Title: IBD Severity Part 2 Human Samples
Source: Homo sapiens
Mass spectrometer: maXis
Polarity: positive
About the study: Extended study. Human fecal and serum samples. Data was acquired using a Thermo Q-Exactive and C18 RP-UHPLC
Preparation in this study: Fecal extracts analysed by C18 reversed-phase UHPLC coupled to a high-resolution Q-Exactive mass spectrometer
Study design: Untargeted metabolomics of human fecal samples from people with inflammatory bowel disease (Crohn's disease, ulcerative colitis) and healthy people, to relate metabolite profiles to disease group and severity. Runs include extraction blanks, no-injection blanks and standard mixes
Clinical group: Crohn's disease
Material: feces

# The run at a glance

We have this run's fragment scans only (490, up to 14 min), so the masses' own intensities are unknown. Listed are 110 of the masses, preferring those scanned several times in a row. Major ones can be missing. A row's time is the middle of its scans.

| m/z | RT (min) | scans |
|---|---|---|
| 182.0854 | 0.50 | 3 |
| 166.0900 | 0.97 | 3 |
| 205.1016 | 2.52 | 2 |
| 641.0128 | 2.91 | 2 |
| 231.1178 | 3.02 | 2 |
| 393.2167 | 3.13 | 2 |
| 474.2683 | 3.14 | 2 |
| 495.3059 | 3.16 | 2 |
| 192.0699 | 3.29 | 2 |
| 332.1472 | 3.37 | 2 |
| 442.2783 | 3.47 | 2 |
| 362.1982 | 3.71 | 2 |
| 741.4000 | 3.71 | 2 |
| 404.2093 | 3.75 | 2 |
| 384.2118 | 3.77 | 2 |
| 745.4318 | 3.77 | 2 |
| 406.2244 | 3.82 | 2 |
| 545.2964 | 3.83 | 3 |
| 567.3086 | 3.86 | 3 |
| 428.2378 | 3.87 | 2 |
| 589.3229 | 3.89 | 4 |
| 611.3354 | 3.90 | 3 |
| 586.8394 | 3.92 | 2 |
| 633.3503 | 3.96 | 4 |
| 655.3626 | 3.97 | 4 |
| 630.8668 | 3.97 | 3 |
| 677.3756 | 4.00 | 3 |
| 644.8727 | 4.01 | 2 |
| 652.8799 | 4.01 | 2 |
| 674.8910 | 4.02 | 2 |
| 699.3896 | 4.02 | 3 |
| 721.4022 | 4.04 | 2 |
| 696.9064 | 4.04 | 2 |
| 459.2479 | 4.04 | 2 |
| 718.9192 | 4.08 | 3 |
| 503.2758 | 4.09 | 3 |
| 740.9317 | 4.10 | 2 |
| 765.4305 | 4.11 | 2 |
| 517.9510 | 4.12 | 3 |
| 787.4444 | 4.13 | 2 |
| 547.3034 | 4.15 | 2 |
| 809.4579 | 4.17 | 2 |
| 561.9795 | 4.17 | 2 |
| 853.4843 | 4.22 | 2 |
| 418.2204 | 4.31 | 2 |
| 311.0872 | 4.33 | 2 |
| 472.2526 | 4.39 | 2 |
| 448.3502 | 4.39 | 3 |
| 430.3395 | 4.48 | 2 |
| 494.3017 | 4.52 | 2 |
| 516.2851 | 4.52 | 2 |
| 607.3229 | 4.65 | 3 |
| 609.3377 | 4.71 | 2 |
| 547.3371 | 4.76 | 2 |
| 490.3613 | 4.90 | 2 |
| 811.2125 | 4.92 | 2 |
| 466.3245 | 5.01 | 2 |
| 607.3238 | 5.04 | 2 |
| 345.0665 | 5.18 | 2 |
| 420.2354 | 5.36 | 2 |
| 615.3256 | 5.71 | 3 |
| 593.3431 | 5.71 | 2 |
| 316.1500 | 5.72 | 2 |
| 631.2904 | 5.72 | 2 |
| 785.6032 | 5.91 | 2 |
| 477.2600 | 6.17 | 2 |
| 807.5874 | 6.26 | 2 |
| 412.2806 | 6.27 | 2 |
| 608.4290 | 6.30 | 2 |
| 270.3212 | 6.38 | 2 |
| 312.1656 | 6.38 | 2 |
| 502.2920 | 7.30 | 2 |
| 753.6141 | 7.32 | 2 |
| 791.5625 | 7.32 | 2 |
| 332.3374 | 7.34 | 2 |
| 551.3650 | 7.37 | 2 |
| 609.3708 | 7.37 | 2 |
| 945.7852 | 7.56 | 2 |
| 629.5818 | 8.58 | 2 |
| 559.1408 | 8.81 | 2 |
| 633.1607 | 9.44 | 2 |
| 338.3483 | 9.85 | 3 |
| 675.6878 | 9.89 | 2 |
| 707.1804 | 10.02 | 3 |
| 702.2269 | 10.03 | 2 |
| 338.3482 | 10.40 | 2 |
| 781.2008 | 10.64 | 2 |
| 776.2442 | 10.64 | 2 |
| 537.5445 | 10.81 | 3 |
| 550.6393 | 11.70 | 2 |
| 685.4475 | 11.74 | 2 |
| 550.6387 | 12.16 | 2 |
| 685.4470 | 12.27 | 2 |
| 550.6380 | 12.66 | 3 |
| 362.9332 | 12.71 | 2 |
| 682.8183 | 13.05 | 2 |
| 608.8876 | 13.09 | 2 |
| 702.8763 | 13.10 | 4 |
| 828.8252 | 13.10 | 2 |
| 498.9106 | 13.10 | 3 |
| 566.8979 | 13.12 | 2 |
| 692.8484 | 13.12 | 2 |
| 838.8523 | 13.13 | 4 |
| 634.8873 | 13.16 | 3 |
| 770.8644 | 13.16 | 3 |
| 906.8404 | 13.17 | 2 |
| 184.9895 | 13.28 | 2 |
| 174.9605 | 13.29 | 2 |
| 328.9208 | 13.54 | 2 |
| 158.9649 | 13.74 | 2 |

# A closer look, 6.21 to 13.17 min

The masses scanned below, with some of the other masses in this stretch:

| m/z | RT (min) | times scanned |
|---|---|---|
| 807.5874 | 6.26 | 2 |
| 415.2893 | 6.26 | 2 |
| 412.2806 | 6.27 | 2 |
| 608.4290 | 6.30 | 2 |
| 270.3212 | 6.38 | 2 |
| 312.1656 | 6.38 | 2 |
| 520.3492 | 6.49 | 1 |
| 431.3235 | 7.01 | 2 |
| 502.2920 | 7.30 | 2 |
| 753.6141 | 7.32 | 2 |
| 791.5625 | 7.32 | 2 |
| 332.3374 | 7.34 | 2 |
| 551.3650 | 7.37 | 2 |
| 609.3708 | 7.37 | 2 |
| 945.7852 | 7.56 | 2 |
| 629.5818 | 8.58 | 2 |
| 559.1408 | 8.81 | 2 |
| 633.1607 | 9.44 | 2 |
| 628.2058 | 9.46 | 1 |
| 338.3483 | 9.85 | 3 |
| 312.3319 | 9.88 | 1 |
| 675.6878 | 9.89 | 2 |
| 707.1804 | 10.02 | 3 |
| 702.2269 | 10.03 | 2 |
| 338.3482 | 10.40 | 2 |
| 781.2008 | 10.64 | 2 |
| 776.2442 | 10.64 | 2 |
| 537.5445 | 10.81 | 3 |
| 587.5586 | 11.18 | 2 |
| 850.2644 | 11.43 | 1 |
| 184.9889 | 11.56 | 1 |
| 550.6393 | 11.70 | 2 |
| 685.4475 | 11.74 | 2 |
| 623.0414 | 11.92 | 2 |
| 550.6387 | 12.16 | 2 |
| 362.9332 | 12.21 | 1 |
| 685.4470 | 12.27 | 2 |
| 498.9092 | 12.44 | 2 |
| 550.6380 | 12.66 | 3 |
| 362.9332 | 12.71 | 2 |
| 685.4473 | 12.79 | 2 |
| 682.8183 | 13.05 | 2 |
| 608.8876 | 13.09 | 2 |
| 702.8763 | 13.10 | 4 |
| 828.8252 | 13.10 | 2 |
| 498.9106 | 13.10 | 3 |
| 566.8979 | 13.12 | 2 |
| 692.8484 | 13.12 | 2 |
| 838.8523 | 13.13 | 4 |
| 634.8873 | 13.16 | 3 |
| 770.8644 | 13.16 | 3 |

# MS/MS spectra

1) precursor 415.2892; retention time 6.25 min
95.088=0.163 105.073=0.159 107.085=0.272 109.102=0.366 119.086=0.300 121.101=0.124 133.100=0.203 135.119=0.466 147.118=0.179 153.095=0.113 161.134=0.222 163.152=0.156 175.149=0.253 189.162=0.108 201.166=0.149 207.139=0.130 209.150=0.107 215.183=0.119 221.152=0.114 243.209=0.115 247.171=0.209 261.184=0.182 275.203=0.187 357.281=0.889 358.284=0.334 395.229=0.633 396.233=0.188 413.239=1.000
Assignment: The ion is C26H39O4+. Possibly formed in the source.

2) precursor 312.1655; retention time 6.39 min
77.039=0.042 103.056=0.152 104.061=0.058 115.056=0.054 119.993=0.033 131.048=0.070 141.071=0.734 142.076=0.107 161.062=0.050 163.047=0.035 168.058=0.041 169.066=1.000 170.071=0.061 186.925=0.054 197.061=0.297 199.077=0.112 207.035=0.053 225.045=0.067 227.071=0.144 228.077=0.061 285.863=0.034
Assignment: Ion formula probably C16H26NO3S+.
Peak assignments: 77.039 = C6H5+; 103.056 = C5H11S+; 115.056 = C6H11S+; 131.048 = C9H7O+; 161.062 = C7H13O2S+; 169.066 = C9H13OS+; 197.061 = C10H13O2S+; 199.077 = C10H15O2S+; 227.071 = C11H15O3S+ (loss of C5H11N)

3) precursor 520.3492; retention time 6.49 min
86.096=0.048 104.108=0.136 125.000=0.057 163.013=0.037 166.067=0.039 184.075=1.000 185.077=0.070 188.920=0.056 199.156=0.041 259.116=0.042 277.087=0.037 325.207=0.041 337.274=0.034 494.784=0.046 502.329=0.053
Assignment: Ion C26H51NO7P+, likely [M+H]+ of C26H50NO7P; structure open.
Peak assignments: 86.096 = C5H12N+; 104.108 = C5H14NO+; 125.000 = C2H6O4P+; 502.329 = C26H49NO6P+ (loss of H2O)

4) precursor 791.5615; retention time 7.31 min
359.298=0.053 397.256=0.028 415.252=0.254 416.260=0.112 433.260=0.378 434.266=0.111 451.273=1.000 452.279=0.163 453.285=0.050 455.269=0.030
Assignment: The ion is C48H80KO6+. Another ion of the same compound would help confirm this.

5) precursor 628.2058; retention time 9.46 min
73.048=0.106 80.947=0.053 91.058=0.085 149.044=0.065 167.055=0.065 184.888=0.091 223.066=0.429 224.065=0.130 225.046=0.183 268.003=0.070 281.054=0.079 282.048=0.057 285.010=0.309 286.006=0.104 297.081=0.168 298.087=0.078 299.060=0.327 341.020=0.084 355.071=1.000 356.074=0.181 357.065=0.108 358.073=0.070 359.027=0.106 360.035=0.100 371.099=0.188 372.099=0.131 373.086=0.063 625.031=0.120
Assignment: Reads as siloxane background ion.

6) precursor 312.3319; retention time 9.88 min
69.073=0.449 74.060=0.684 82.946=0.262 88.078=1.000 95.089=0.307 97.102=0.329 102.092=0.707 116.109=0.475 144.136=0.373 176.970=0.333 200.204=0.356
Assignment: Ion C20H42NO+, likely [M+H]+ of C20H41NO; structure open.

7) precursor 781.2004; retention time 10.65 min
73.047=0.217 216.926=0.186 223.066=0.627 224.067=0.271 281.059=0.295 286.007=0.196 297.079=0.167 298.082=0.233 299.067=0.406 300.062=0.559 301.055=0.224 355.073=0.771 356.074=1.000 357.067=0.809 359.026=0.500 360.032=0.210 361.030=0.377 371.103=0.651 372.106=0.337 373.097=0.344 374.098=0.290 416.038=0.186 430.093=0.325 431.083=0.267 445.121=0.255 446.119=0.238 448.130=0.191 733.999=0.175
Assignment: Reads as siloxane background ion. This scan alone may not settle the call.

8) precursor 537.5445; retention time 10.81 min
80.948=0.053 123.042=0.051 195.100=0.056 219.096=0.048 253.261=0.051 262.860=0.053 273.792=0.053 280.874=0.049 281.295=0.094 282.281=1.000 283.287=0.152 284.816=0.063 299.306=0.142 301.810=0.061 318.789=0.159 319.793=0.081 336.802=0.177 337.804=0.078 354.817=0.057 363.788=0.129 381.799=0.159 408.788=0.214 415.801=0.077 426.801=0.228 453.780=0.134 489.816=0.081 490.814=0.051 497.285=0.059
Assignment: Reads as inorganic or metal-containing ion. This scan alone may not settle the call.

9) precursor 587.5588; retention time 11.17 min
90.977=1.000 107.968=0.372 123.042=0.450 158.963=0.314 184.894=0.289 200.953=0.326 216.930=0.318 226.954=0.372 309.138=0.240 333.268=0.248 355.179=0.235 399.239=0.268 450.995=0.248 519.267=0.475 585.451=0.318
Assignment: Reads as inorganic or metal-containing ion. This scan alone may not settle the call.

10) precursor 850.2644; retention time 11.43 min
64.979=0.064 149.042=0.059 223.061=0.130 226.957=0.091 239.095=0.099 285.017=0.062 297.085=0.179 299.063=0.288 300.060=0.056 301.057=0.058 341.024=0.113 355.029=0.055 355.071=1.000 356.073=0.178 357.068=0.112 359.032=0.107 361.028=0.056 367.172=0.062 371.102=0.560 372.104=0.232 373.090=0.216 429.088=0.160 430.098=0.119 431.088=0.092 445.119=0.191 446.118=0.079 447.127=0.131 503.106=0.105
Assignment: Reads as siloxane background ion.

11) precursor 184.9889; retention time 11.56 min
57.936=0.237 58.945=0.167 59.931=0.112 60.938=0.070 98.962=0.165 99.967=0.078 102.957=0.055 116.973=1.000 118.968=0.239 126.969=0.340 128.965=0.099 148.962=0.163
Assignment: Reads as inorganic or metal-containing ion.

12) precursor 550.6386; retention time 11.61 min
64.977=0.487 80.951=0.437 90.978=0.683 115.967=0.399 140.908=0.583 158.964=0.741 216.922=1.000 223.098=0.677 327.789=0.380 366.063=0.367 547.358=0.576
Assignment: Reads as inorganic or metal-containing ion. This scan alone may not settle the call.

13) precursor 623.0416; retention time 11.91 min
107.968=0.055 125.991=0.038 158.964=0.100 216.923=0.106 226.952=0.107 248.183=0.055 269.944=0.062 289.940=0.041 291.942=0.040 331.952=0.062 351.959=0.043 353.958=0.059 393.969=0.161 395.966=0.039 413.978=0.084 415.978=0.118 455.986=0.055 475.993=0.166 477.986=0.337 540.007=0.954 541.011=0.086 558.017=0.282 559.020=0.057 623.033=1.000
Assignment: Reads as inorganic or metal-containing ion. This scan alone may not settle the call.

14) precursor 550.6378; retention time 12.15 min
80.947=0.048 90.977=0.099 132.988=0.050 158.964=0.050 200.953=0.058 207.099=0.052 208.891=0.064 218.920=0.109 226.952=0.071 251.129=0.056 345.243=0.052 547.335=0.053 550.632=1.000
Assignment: Reads as inorganic or metal-containing ion. This scan alone may not settle the call.

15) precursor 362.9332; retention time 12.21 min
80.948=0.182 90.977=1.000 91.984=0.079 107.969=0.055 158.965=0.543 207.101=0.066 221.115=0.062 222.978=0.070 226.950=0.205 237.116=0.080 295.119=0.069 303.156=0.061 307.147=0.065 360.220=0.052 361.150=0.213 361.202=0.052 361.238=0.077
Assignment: Reads as inorganic or metal-containing ion.

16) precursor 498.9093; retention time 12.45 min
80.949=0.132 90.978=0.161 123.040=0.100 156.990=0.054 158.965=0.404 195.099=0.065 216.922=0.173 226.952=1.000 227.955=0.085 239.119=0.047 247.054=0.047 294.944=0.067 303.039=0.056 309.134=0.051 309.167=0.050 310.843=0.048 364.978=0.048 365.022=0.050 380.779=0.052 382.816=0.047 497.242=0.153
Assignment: Reads as inorganic or metal-containing ion. This scan alone may not settle the call.

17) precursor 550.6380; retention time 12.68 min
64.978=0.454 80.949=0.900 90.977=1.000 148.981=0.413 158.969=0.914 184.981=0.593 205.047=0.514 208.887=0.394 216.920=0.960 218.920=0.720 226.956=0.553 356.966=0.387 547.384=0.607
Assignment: Reads as inorganic or metal-containing ion.

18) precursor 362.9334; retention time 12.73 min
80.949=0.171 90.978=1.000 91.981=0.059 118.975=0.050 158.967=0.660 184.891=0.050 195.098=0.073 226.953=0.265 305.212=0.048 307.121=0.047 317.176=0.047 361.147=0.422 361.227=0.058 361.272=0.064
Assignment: Reads as inorganic or metal-containing ion.

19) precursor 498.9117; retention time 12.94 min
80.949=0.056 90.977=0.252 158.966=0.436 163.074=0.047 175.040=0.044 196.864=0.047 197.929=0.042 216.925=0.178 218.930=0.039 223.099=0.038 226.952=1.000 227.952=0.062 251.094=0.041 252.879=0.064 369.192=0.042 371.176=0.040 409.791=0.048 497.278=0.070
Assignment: Reads as inorganic or metal-containing ion.

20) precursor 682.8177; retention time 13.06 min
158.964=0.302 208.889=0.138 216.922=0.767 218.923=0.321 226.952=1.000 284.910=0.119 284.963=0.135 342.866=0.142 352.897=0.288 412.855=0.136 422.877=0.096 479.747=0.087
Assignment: Reads as inorganic or metal-containing ion.

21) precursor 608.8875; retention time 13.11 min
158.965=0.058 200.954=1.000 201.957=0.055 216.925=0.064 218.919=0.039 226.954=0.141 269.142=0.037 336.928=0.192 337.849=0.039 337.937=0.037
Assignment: Reads as inorganic or metal-containing ion.

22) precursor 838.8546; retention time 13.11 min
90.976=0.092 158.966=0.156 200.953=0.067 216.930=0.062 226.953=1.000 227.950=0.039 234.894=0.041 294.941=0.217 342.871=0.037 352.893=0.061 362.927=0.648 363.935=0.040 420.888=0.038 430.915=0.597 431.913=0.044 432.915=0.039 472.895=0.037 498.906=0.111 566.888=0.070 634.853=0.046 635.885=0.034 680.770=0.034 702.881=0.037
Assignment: Probably not a sample metabolite as such: salt cluster ion, C12H8O20F6Na11+.

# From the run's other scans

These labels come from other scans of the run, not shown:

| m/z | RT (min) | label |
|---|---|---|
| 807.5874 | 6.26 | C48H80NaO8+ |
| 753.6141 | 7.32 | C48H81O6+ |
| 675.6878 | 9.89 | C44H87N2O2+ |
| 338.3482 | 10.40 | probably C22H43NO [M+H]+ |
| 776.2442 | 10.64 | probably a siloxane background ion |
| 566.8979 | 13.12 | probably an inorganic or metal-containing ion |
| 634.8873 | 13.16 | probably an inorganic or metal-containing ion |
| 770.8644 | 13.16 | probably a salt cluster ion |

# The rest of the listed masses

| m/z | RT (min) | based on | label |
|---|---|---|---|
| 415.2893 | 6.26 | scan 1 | probably C26H39O4+ |
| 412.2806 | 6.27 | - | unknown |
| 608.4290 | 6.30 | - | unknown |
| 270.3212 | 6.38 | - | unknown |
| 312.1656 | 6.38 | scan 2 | tentatively C16H26NO3S+ |
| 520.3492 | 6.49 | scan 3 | probably C26H50NO7P [M+H]+ |
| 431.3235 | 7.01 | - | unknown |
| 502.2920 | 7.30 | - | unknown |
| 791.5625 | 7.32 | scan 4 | probably C48H80KO6+ |
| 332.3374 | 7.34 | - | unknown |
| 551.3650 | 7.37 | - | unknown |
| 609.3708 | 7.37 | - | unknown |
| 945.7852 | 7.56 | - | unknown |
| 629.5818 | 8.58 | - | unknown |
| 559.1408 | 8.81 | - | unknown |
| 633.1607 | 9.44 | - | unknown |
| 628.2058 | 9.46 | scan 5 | probably a siloxane background ion |
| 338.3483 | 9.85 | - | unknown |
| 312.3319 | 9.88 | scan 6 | probably C20H41NO [M+H]+ |
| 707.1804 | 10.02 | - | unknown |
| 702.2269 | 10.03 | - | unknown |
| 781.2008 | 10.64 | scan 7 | probably a siloxane background ion |
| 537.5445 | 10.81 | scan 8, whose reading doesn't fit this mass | unknown |
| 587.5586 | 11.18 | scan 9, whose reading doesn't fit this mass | unknown |
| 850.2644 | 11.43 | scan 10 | probably a siloxane background ion |
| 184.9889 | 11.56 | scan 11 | probably an inorganic or metal-containing ion |
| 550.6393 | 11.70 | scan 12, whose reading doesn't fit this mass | unknown |
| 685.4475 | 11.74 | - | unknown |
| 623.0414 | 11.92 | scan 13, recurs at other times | probably an inorganic or metal-containing ion (perhaps background, or a peak's tail) |
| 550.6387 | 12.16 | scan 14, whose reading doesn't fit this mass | unknown |
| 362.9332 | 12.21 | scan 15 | probably an inorganic or metal-containing ion |
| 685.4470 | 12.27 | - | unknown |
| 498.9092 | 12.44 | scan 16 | probably an inorganic or metal-containing ion |
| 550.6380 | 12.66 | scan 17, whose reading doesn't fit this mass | unknown |
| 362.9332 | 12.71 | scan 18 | probably an inorganic or metal-containing ion |
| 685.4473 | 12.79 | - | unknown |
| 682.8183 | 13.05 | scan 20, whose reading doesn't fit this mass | unknown |
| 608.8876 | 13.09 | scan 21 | probably an inorganic or metal-containing ion |
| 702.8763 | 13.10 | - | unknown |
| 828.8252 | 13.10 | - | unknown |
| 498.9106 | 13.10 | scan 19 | probably an inorganic or metal-containing ion |
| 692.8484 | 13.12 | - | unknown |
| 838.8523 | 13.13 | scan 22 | probably a salt cluster ion |